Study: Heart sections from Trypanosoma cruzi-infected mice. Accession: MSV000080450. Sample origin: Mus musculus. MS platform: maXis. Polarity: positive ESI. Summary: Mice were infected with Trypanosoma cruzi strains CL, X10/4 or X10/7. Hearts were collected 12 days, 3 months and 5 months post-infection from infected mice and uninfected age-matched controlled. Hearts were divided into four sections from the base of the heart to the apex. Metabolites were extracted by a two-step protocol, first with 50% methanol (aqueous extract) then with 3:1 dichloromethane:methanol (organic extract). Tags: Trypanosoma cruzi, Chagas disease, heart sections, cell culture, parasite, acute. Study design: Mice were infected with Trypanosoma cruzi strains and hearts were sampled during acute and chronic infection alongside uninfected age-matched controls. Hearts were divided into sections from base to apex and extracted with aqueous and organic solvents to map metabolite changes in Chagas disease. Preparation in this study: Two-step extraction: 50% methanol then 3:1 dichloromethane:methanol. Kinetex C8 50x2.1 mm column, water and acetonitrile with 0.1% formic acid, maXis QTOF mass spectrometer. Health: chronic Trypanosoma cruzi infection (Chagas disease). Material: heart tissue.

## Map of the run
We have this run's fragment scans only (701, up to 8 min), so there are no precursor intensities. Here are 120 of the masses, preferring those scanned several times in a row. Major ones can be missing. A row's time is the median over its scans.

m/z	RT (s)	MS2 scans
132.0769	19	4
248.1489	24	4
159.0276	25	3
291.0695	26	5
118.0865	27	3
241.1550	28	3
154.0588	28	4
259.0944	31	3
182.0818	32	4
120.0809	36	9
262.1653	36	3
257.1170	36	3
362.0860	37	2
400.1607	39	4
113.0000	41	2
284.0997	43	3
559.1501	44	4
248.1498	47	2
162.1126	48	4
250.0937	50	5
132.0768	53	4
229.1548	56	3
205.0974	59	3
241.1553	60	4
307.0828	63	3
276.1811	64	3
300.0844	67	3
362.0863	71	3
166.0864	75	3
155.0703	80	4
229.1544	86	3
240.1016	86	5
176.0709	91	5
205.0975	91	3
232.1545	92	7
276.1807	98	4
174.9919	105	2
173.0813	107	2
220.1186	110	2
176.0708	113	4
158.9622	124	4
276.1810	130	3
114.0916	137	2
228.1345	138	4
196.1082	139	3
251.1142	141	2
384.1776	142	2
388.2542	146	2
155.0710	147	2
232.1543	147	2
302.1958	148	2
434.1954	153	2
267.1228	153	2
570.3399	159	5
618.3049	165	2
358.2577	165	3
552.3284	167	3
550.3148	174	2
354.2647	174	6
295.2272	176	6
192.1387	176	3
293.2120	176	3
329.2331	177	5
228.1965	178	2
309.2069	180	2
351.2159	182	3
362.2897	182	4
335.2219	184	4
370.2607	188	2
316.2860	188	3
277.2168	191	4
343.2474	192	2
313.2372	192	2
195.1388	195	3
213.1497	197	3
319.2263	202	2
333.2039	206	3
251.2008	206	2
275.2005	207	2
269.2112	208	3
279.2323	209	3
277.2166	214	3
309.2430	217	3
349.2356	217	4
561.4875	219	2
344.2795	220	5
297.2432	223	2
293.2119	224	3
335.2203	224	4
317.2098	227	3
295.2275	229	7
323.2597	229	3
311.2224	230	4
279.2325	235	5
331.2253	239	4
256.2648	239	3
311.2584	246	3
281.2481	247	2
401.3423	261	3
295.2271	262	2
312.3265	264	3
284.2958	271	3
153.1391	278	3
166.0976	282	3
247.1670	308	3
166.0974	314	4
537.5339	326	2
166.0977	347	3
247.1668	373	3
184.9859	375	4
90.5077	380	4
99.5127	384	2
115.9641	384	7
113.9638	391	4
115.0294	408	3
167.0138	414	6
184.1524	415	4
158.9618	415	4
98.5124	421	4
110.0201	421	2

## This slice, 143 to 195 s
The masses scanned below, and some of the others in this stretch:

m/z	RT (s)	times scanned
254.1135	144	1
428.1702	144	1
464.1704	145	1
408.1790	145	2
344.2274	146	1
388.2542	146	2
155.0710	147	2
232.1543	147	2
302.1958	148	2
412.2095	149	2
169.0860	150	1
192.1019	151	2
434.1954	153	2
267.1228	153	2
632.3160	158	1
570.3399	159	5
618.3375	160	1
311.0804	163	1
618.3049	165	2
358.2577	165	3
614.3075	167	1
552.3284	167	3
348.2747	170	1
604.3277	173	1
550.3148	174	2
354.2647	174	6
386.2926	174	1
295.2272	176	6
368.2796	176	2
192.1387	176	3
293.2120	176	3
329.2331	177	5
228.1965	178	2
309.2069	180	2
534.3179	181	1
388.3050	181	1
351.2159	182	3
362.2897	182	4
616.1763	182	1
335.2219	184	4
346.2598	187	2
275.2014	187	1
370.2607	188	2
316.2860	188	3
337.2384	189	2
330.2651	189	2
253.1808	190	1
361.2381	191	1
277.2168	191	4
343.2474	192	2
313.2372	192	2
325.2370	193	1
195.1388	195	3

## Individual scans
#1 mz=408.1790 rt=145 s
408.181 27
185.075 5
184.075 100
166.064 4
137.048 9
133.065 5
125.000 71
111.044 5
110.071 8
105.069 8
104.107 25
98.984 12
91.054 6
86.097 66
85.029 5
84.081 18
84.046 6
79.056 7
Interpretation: Tentative composition C17H31NO8P+. Estimated probability 0.70.
Peak assignments: m/z 408.181 C17H31NO8P+ (precursor); m/z 166.064 C5H13NO3P+; m/z 133.065 C9H9O+; m/z 125.000 C2H6O4P+; m/z 111.044 C6H7O2+; m/z 105.069 C8H9+; m/z 104.107 C5H14NO+; m/z 98.984 H4O4P+; m/z 91.054 C7H7+; m/z 86.097 C5H12N+; m/z 85.029 C4H5O2+; m/z 84.081 C5H10N+; m/z 84.046 C4H6NO+

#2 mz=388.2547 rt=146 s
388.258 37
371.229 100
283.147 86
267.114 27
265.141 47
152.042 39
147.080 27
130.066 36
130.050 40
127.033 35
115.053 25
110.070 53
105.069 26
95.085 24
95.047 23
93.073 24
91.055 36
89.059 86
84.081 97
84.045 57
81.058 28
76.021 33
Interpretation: Tentative composition C16H38NO9+. This scan alone may not settle the call. Estimated probability 0.72.
Peak assignments: m/z 388.258 C16H38NO9+ (precursor); m/z 371.229 C16H35O9+; m/z 147.080 C10H11O+; m/z 115.053 C9H7+; m/z 105.069 C8H9+; m/z 95.085 C7H11+; m/z 91.055 C7H7+; m/z 89.059 C4H9O2+

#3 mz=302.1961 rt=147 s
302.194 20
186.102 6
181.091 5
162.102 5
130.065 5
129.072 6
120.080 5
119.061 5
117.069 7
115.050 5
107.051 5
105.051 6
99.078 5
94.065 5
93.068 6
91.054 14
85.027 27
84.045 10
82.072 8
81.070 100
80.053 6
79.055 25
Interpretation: Likely formula C15H27NO5 ([M+H]+, ion C15H28NO5+). This scan alone may not settle the call. Estimated probability 0.74.
Peak assignments: m/z 302.194 C15H28NO5+ (precursor); m/z 130.065 C9H8N+; m/z 120.080 C8H10N+; m/z 117.069 C9H9+; m/z 94.065 C6H8N+; m/z 91.054 C7H7+; m/z 85.027 C4H5O2+; m/z 84.045 C4H6NO+; m/z 81.070 C6H9+; m/z 79.055 C6H7+

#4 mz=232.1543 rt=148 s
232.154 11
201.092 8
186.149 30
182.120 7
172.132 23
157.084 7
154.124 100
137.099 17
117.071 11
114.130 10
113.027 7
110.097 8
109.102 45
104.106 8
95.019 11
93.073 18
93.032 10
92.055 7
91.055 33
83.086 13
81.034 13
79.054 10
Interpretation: Tentative composition C11H22NO4+. Estimated probability 0.84.
Peak assignments: m/z 232.154 C11H22NO4+ (precursor); m/z 186.149 C10H20NO2+; m/z 182.120 C10H16NO2+; m/z 172.132 C9H18NO2+; m/z 154.124 C9H16NO+; m/z 117.071 C9H9+; m/z 110.097 C7H12N+; m/z 109.102 C8H13+; m/z 104.106 C5H14NO+; m/z 91.055 C7H7+; m/z 83.086 C6H11+; m/z 81.034 C5H5O+; m/z 79.054 C6H7+

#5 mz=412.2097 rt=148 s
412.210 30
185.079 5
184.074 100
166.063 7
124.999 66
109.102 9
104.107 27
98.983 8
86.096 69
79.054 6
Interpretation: A weak lead: LPC 9:1;O, C17H34NO8P, [M+H]+. Estimated probability 0.72.
Peak assignments: m/z 412.210 C17H35NO8P+ (precursor); m/z 184.074 C5H15NO4P+; m/z 166.063 C5H13NO3P+; m/z 124.999 C2H6O4P+; m/z 109.102 C8H13+; m/z 104.107 C5H14NO+; m/z 98.983 H4O4P+; m/z 86.096 C5H12N+; m/z 79.054 C6H7+

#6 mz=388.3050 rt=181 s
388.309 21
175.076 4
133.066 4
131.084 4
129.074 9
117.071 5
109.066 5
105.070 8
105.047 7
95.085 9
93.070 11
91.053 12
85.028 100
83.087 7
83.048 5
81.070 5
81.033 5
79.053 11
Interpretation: Ion formula C21H42NO5+; adduct and structure open. Estimated probability 0.94.
Peak assignments: m/z 388.309 C21H42NO5+ (precursor); m/z 175.076 C11H11O2+; m/z 133.066 C9H9O+; m/z 131.084 C10H11+; m/z 117.071 C9H9+; m/z 109.066 C7H9O+; m/z 105.070 C8H9+; m/z 95.085 C7H11+; m/z 93.070 C7H9+; m/z 91.053 C7H7+; m/z 85.028 C4H5O2+; m/z 83.087 C6H11+; m/z 83.048 C5H7O+; m/z 81.070 C6H9+; m/z 81.033 C5H5O+; m/z 79.053 C6H7+

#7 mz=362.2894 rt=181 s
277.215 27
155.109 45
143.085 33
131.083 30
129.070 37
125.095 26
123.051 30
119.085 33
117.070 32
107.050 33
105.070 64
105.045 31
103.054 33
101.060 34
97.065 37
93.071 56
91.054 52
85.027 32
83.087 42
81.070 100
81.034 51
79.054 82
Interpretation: Ion formula C19H40NO5+; adduct and structure open. Estimated probability 0.98.
Peak assignments: m/z 277.215 C18H29O2+; m/z 143.085 C11H11+; m/z 129.070 C10H9+; m/z 125.095 C8H13O+; m/z 119.085 C9H11+; m/z 117.070 C9H9+; m/z 107.050 C7H7O+; m/z 105.070 C8H9+; m/z 103.054 C8H7+; m/z 101.060 C5H9O2+; m/z 97.065 C6H9O+; m/z 93.071 C7H9+; m/z 91.054 C7H7+; m/z 83.087 C6H11+; m/z 81.070 C6H9+; m/z 81.034 C5H5O+; m/z 79.054 C6H7+

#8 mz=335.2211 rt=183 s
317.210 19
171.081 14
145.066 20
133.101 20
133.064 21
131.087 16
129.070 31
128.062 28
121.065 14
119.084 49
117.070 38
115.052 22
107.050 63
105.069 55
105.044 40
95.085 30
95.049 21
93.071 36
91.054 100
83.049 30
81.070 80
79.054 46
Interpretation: Ion formula C20H31O4+; adduct and structure open. Estimated probability 1.00.
Peak assignments: m/z 317.210 C20H29O3+; m/z 171.081 C12H11O+; m/z 145.066 C10H9O+; m/z 133.101 C10H13+; m/z 133.064 C9H9O+; m/z 129.070 C10H9+; m/z 121.065 C8H9O+; m/z 119.084 C9H11+; m/z 117.070 C9H9+; m/z 107.050 C7H7O+; m/z 105.069 C8H9+; m/z 95.085 C7H11+; m/z 95.049 C6H7O+; m/z 93.071 C7H9+; m/z 91.054 C7H7+; m/z 83.049 C5H7O+; m/z 81.070 C6H9+; m/z 79.054 C6H7+

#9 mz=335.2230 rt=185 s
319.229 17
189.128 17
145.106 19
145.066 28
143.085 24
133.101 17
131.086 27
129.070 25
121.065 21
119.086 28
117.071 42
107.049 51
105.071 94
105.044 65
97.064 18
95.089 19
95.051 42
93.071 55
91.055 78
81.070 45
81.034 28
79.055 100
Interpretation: Ion formula C20H31O4+; adduct and structure open. Estimated probability 1.00.
Peak assignments: m/z 189.128 C13H17O+; m/z 145.066 C10H9O+; m/z 143.085 C11H11+; m/z 133.101 C10H13+; m/z 131.086 C10H11+; m/z 129.070 C10H9+; m/z 121.065 C8H9O+; m/z 119.086 C9H11+; m/z 117.071 C9H9+; m/z 107.049 C7H7O+; m/z 105.071 C8H9+; m/z 97.064 C6H9O+; m/z 95.051 C6H7O+; m/z 93.071 C7H9+; m/z 91.055 C7H7+; m/z 81.070 C6H9+; m/z 81.034 C5H5O+; m/z 79.055 C6H7+

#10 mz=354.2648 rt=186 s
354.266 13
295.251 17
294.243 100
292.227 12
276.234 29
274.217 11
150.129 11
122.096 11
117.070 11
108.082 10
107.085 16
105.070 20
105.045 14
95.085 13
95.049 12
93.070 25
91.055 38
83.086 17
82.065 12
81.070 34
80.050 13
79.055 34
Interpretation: Ion formula C20H36NO4+; adduct and structure open. Estimated probability 1.00.
Peak assignments: m/z 354.266 C20H36NO4+ (precursor); m/z 294.243 C18H32NO2+; m/z 292.227 C18H30NO2+; m/z 276.234 C18H30NO+; m/z 274.217 C18H28NO+; m/z 150.129 C10H16N+; m/z 122.096 C8H12N+; m/z 117.070 C9H9+; m/z 108.082 C7H10N+; m/z 107.085 C8H11+; m/z 105.070 C8H9+; m/z 95.085 C7H11+; m/z 95.049 C6H7O+; m/z 93.070 C7H9+; m/z 91.055 C7H7+; m/z 83.086 C6H11+; m/z 82.065 C5H8N+; m/z 81.070 C6H9+; m/z 80.050 C5H6N+; m/z 79.055 C6H7+

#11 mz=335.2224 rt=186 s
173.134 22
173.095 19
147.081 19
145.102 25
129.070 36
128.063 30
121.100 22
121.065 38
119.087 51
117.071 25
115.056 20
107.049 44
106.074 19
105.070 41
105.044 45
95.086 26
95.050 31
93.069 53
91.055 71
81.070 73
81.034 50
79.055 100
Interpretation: Ion formula C20H31O4+; adduct and structure open. Estimated probability 1.00.
Peak assignments: m/z 173.134 C13H17+; m/z 173.095 C12H13O+; m/z 147.081 C10H11O+; m/z 145.102 C11H13+; m/z 129.070 C10H9+; m/z 121.100 C9H13+; m/z 121.065 C8H9O+; m/z 119.087 C9H11+; m/z 117.071 C9H9+; m/z 115.056 C9H7+; m/z 107.049 C7H7O+; m/z 105.070 C8H9+; m/z 95.086 C7H11+; m/z 95.050 C6H7O+; m/z 93.069 C7H9+; m/z 91.055 C7H7+; m/z 81.070 C6H9+; m/z 81.034 C5H5O+; m/z 79.055 C6H7+

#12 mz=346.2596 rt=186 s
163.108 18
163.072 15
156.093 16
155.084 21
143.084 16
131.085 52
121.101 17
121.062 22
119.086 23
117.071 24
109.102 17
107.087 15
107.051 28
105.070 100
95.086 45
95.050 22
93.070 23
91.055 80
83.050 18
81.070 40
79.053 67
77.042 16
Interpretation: Ion formula C18H36NO5+; adduct and structure open. Another ion of the same compound would help confirm this. Estimated probability 0.93.
Peak assignments: m/z 155.084 C12H11+; m/z 143.084 C11H11+; m/z 131.085 C10H11+; m/z 121.101 C9H13+; m/z 119.086 C9H11+; m/z 117.071 C9H9+; m/z 109.102 C8H13+; m/z 107.087 C8H11+; m/z 105.070 C8H9+; m/z 95.086 C7H11+; m/z 95.050 C6H7O+; m/z 93.070 C7H9+; m/z 91.055 C7H7+; m/z 83.050 C5H7O+; m/z 81.070 C6H9+; m/z 79.053 C6H7+

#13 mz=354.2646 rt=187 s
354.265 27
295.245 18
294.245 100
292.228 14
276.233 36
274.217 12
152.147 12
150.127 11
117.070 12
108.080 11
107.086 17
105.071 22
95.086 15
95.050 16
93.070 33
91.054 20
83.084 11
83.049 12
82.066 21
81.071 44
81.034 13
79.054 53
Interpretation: Ion formula C20H36NO4+; adduct and structure open. Estimated probability 1.00.
Peak assignments: m/z 354.265 C20H36NO4+ (precursor); m/z 294.245 C18H32NO2+; m/z 292.228 C18H30NO2+; m/z 276.233 C18H30NO+; m/z 274.217 C18H28NO+; m/z 150.127 C10H16N+; m/z 117.070 C9H9+; m/z 108.080 C7H10N+; m/z 107.086 C8H11+; m/z 105.071 C8H9+; m/z 95.086 C7H11+; m/z 95.050 C6H7O+; m/z 93.070 C7H9+; m/z 91.054 C7H7+; m/z 83.084 C6H11+; m/z 83.049 C5H7O+; m/z 82.066 C5H8N+; m/z 81.071 C6H9+; m/z 81.034 C5H5O+; m/z 79.054 C6H7+

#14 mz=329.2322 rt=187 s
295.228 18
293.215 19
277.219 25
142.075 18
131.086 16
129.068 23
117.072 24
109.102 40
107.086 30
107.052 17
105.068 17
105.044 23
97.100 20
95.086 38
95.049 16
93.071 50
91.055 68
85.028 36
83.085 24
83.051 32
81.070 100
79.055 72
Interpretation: Ion formula C18H33O5+; adduct and structure open. Estimated probability 0.99.
Peak assignments: m/z 131.086 C10H11+; m/z 109.102 C8H13+; m/z 107.086 C8H11+; m/z 97.100 C7H13+; m/z 95.086 C7H11+; m/z 95.049 C6H7O+; m/z 93.071 C7H9+; m/z 91.055 C7H7+; m/z 85.028 C4H5O2+; m/z 83.085 C6H11+; m/z 83.051 C5H7O+; m/z 81.070 C6H9+; m/z 79.055 C6H7+

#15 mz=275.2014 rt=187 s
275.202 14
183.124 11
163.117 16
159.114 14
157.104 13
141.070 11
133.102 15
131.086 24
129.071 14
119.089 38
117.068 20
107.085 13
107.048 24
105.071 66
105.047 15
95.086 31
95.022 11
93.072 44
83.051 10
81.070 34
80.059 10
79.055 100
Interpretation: Ion formula C18H27O2+; adduct and structure open. Estimated probability 1.00.
Ranked candidates for C18H26O2 [M+H]+: Nandrolone, CC12CCC3C4CCC(=O)C=C4CCC3C1CCC2O (0.10); (5alpha)-Estrane-3,17-dione, CC12CCC3C4CCC(=O)CC4CCC3C1CCC2=O (0.04); something else (0.86)
Peak assignments: m/z 275.202 C18H27O2+ (precursor); m/z 141.070 C11H9+; m/z 133.102 C10H13+; m/z 131.086 C10H11+; m/z 129.071 C10H9+; m/z 107.085 C8H11+; m/z 107.048 C7H7O+; m/z 105.071 C8H9+; m/z 95.086 C7H11+; m/z 81.070 C6H9+; m/z 79.055 C6H7+

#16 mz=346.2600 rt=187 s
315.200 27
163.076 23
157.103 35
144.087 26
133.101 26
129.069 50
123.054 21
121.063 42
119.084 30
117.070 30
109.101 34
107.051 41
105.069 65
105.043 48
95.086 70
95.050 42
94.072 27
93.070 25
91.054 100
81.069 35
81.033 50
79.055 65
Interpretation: Ion formula C18H36NO5+; adduct and structure open. Another ion of the same compound would help confirm this. Estimated probability 0.93.
Peak assignments: m/z 163.076 C10H11O2+; m/z 133.101 C10H13+; m/z 129.069 C10H9+; m/z 119.084 C9H11+; m/z 117.070 C9H9+; m/z 109.101 C8H13+; m/z 105.069 C8H9+; m/z 95.086 C7H11+; m/z 95.050 C6H7O+; m/z 93.070 C7H9+; m/z 91.054 C7H7+; m/z 81.069 C6H9+; m/z 81.033 C5H5O+; m/z 79.055 C6H7+

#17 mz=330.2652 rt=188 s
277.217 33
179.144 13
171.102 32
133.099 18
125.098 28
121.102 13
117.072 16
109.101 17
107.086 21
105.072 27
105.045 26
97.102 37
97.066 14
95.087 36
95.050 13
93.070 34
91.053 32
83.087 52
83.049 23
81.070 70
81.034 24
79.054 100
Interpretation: Likely formula C18H32O4 ([M+NH4]+, ion C18H36NO4+). Estimated probability 0.96.
Peak assignments: m/z 277.217 C18H29O2+; m/z 179.144 C12H19O+; m/z 171.102 C9H15O3+; m/z 121.102 C9H13+; m/z 109.101 C8H13+; m/z 107.086 C8H11+; m/z 97.102 C7H13+; m/z 97.066 C6H9O+; m/z 95.087 C7H11+; m/z 95.050 C6H7O+; m/z 93.070 C7H9+; m/z 91.053 C7H7+; m/z 83.087 C6H11+; m/z 83.049 C5H7O+; m/z 81.070 C6H9+; m/z 81.034 C5H5O+; m/z 79.054 C6H7+

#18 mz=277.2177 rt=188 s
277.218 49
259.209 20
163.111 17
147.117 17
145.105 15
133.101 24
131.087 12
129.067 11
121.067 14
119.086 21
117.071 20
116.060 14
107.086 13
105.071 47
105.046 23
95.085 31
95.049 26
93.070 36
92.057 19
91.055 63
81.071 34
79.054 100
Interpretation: Elutes with scan 17, and together they fit one molecule, C18H32O4, as [M+NH4]+ there and [M+H-2H2O]+ here. The ion is then C18H29O2+.
Peak assignments: m/z 277.218 C18H29O2+ (precursor); m/z 163.111 C11H15O+; m/z 147.117 C11H15+; m/z 133.101 C10H13+; m/z 131.087 C10H11+; m/z 119.086 C9H11+; m/z 117.071 C9H9+; m/z 107.086 C8H11+; m/z 105.071 C8H9+; m/z 95.085 C7H11+; m/z 95.049 C6H7O+; m/z 93.070 C7H9+; m/z 91.055 C7H7+; m/z 81.071 C6H9+; m/z 79.054 C6H7+

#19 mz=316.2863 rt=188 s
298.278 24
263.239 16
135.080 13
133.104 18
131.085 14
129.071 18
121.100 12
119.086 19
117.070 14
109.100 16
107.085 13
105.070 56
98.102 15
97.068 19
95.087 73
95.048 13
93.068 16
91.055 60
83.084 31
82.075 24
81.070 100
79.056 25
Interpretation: Ion formula C18H38NO3+; adduct and structure open. Estimated probability 0.99.
Peak assignments: m/z 263.239 C18H31O+; m/z 135.080 C9H11O+; m/z 131.085 C10H11+; m/z 121.100 C9H13+; m/z 119.086 C9H11+; m/z 117.070 C9H9+; m/z 109.100 C8H13+; m/z 107.085 C8H11+; m/z 105.070 C8H9+; m/z 95.087 C7H11+; m/z 95.048 C6H7O+; m/z 93.068 C7H9+; m/z 91.055 C7H7+; m/z 83.084 C6H11+; m/z 81.070 C6H9+

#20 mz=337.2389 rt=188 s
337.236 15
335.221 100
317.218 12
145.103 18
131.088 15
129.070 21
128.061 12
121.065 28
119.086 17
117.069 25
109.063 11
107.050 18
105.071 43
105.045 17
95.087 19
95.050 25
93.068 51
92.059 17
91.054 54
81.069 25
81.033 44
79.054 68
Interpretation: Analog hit: 15-keto Prostaglandin E1 | CCCCCC(=O)C=CC1C(O)CC(=O)C1CCCCCCC(=O)O | [M+H-H2O]+ | delta +2.0157 | +H2. 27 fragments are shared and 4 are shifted. That gives C20H33O4+. The formula is firmer than the structure.
Peak assignments: m/z 337.236 C20H33O4+ (precursor); m/z 145.103 C11H13+; m/z 129.070 C10H9+; m/z 121.065 C8H9O+; m/z 119.086 C9H11+; m/z 117.069 C9H9+; m/z 109.063 C7H9O+; m/z 107.050 C7H7O+; m/z 105.071 C8H9+; m/z 95.087 C7H11+; m/z 95.050 C6H7O+; m/z 93.068 C7H9+; m/z 91.054 C7H7+; m/z 81.069 C6H9+; m/z 81.033 C5H5O+; m/z 79.054 C6H7+

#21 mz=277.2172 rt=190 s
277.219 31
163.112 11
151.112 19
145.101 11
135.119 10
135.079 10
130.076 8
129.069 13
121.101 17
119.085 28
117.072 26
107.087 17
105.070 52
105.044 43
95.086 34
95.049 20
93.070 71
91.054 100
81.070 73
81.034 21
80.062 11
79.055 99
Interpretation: Comes out with scan 17, and the two masses fit one molecule, C18H32O4, as [M+NH4]+ there and [M+H-2H2O]+ here. That would make the ion C18H29O2+.
Peak assignments: m/z 277.219 C18H29O2+ (precursor); m/z 163.112 C11H15O+; m/z 151.112 C10H15O+; m/z 145.101 C11H13+; m/z 129.069 C10H9+; m/z 121.101 C9H13+; m/z 119.085 C9H11+; m/z 107.087 C8H11+; m/z 105.070 C8H9+; m/z 95.086 C7H11+; m/z 95.049 C6H7O+; m/z 93.070 C7H9+; m/z 91.054 C7H7+; m/z 81.070 C6H9+; m/z 81.034 C5H5O+; m/z 79.055 C6H7+

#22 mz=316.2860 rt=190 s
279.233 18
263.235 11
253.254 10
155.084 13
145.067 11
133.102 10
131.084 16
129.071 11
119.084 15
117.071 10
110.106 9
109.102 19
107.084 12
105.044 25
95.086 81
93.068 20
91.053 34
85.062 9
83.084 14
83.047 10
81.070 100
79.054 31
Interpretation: Ion formula C18H38NO3+; adduct and structure open. Estimated probability 0.99.
Peak assignments: m/z 263.235 C18H31O+; m/z 253.254 C17H33O+; m/z 133.102 C10H13+; m/z 131.084 C10H11+; m/z 117.071 C9H9+; m/z 109.102 C8H13+; m/z 95.086 C7H11+; m/z 91.053 C7H7+; m/z 83.084 C6H11+; m/z 81.070 C6H9+; m/z 79.054 C6H7+

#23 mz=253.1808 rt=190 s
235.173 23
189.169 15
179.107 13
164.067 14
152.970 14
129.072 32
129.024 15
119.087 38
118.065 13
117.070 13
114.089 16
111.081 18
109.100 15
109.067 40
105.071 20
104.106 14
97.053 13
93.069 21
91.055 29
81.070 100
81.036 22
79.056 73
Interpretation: By mass alone: 79.056 C6H7+.

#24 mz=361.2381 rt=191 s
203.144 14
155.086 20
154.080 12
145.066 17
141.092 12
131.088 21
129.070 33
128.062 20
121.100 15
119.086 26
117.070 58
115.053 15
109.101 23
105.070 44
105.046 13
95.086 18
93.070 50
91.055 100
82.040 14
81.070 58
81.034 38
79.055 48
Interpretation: Ion formula C22H33O4+; adduct and structure open. Estimated probability 0.97.
Peak assignments: m/z 203.144 C14H19O+; m/z 155.086 C12H11+; m/z 145.066 C10H9O+; m/z 141.092 C8H13O2+; m/z 129.070 C10H9+; m/z 121.100 C9H13+; m/z 119.086 C9H11+; m/z 117.070 C9H9+; m/z 115.053 C9H7+; m/z 109.101 C8H13+; m/z 105.070 C8H9+; m/z 95.086 C7H11+; m/z 93.070 C7H9+; m/z 91.055 C7H7+; m/z 81.070 C6H9+; m/z 81.034 C5H5O+; m/z 79.055 C6H7+

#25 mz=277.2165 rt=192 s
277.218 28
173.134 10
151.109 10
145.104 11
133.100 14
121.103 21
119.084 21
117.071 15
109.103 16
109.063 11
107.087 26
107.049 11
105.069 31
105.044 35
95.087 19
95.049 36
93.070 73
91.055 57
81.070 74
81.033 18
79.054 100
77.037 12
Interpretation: Appears at about the same time as scan 17, and the two masses fit one molecule, C18H32O4, as [M+NH4]+ there and [M+H-2H2O]+ here. So this ion is probably C18H29O2+.
Peak assignments: m/z 277.218 C18H29O2+ (precursor); m/z 173.134 C13H17+; m/z 133.100 C10H13+; m/z 121.103 C9H13+; m/z 117.071 C9H9+; m/z 109.063 C7H9O+; m/z 107.087 C8H11+; m/z 105.069 C8H9+; m/z 95.087 C7H11+; m/z 95.049 C6H7O+; m/z 93.070 C7H9+; m/z 91.055 C7H7+; m/z 81.070 C6H9+; m/z 81.033 C5H5O+; m/z 79.054 C6H7+; m/z 77.037 C6H5+

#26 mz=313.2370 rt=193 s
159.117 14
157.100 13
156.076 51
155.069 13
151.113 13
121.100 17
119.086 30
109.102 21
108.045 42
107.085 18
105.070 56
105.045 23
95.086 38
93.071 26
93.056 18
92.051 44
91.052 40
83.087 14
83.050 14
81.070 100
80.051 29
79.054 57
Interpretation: Comes out with scan 17, and the two masses fit one molecule, C18H32O4, as [M+NH4]+ there and [M+H]+ here. That would make the ion C18H33O4+.
Peak assignments: m/z 159.117 C12H15+; m/z 155.069 C8H11O3+; m/z 151.113 C10H15O+; m/z 121.100 C9H13+; m/z 119.086 C9H11+; m/z 109.102 C8H13+; m/z 107.085 C8H11+; m/z 105.070 C8H9+; m/z 95.086 C7H11+; m/z 93.071 C7H9+; m/z 83.087 C6H11+; m/z 83.050 C5H7O+; m/z 81.070 C6H9+; m/z 79.054 C6H7+

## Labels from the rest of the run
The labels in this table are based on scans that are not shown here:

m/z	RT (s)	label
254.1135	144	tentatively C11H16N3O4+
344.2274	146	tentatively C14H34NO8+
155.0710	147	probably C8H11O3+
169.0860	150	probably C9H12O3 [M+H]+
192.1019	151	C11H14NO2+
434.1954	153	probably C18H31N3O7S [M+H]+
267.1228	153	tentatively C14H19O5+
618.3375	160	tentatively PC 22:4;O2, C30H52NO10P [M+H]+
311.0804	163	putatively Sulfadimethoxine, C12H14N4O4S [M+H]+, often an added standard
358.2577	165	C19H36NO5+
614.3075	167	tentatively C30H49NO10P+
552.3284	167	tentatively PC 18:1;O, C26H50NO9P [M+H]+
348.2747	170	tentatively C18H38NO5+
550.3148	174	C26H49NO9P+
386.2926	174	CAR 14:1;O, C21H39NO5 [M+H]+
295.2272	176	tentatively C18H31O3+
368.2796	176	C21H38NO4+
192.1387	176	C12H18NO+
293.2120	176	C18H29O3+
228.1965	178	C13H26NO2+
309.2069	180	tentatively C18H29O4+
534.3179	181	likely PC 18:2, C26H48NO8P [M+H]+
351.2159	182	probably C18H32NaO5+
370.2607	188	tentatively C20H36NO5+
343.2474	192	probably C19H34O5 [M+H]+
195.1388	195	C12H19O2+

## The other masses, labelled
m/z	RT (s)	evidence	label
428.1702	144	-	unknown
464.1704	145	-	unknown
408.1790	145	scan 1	tentatively C17H31NO8P+
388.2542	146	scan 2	tentatively C16H38NO9+
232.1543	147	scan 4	tentatively C11H22NO4+
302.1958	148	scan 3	probably C15H27NO5 [M+H]+
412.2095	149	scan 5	tentatively LPC 9:1;O, C17H34NO8P [M+H]+
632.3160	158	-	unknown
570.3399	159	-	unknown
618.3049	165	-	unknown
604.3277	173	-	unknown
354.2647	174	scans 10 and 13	C20H36NO4+
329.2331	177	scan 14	C18H33O5+
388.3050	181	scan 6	C21H42NO5+
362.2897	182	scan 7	C19H40NO5+
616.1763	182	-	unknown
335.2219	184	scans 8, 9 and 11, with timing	C20H31O4+, though it may just be [M+Na]+ of the molecule that gives 330.2651 (C18H32O4)
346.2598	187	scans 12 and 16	probably C18H36NO5+
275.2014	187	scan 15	C18H27O2+
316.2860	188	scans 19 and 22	C18H38NO3+
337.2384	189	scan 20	C20H33O4+
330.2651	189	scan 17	probably C18H32O4 [M+NH4]+
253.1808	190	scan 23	unknown
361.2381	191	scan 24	C22H33O4+
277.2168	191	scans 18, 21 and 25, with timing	probably [M+H-2H2O]+ of the molecule that gives 330.2651 (C18H32O4)
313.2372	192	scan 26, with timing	probably [M+H]+ of the molecule that gives 330.2651 (C18H32O4)
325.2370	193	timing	probably [M+H-H2O]+ of the molecule that gives 343.2474 (C19H34O5)

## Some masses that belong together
- At 189 s, 3 masses probably come from one molecule, C18H32O4: 330.2651 [M+NH4]+, 313.2372 [M+H]+ and 277.2168 [M+H-2H2O]+.
- At 192 s, 2 masses probably come from one molecule, C19H34O5: 343.2474 [M+H]+ and 325.2370 [M+H-H2O]+.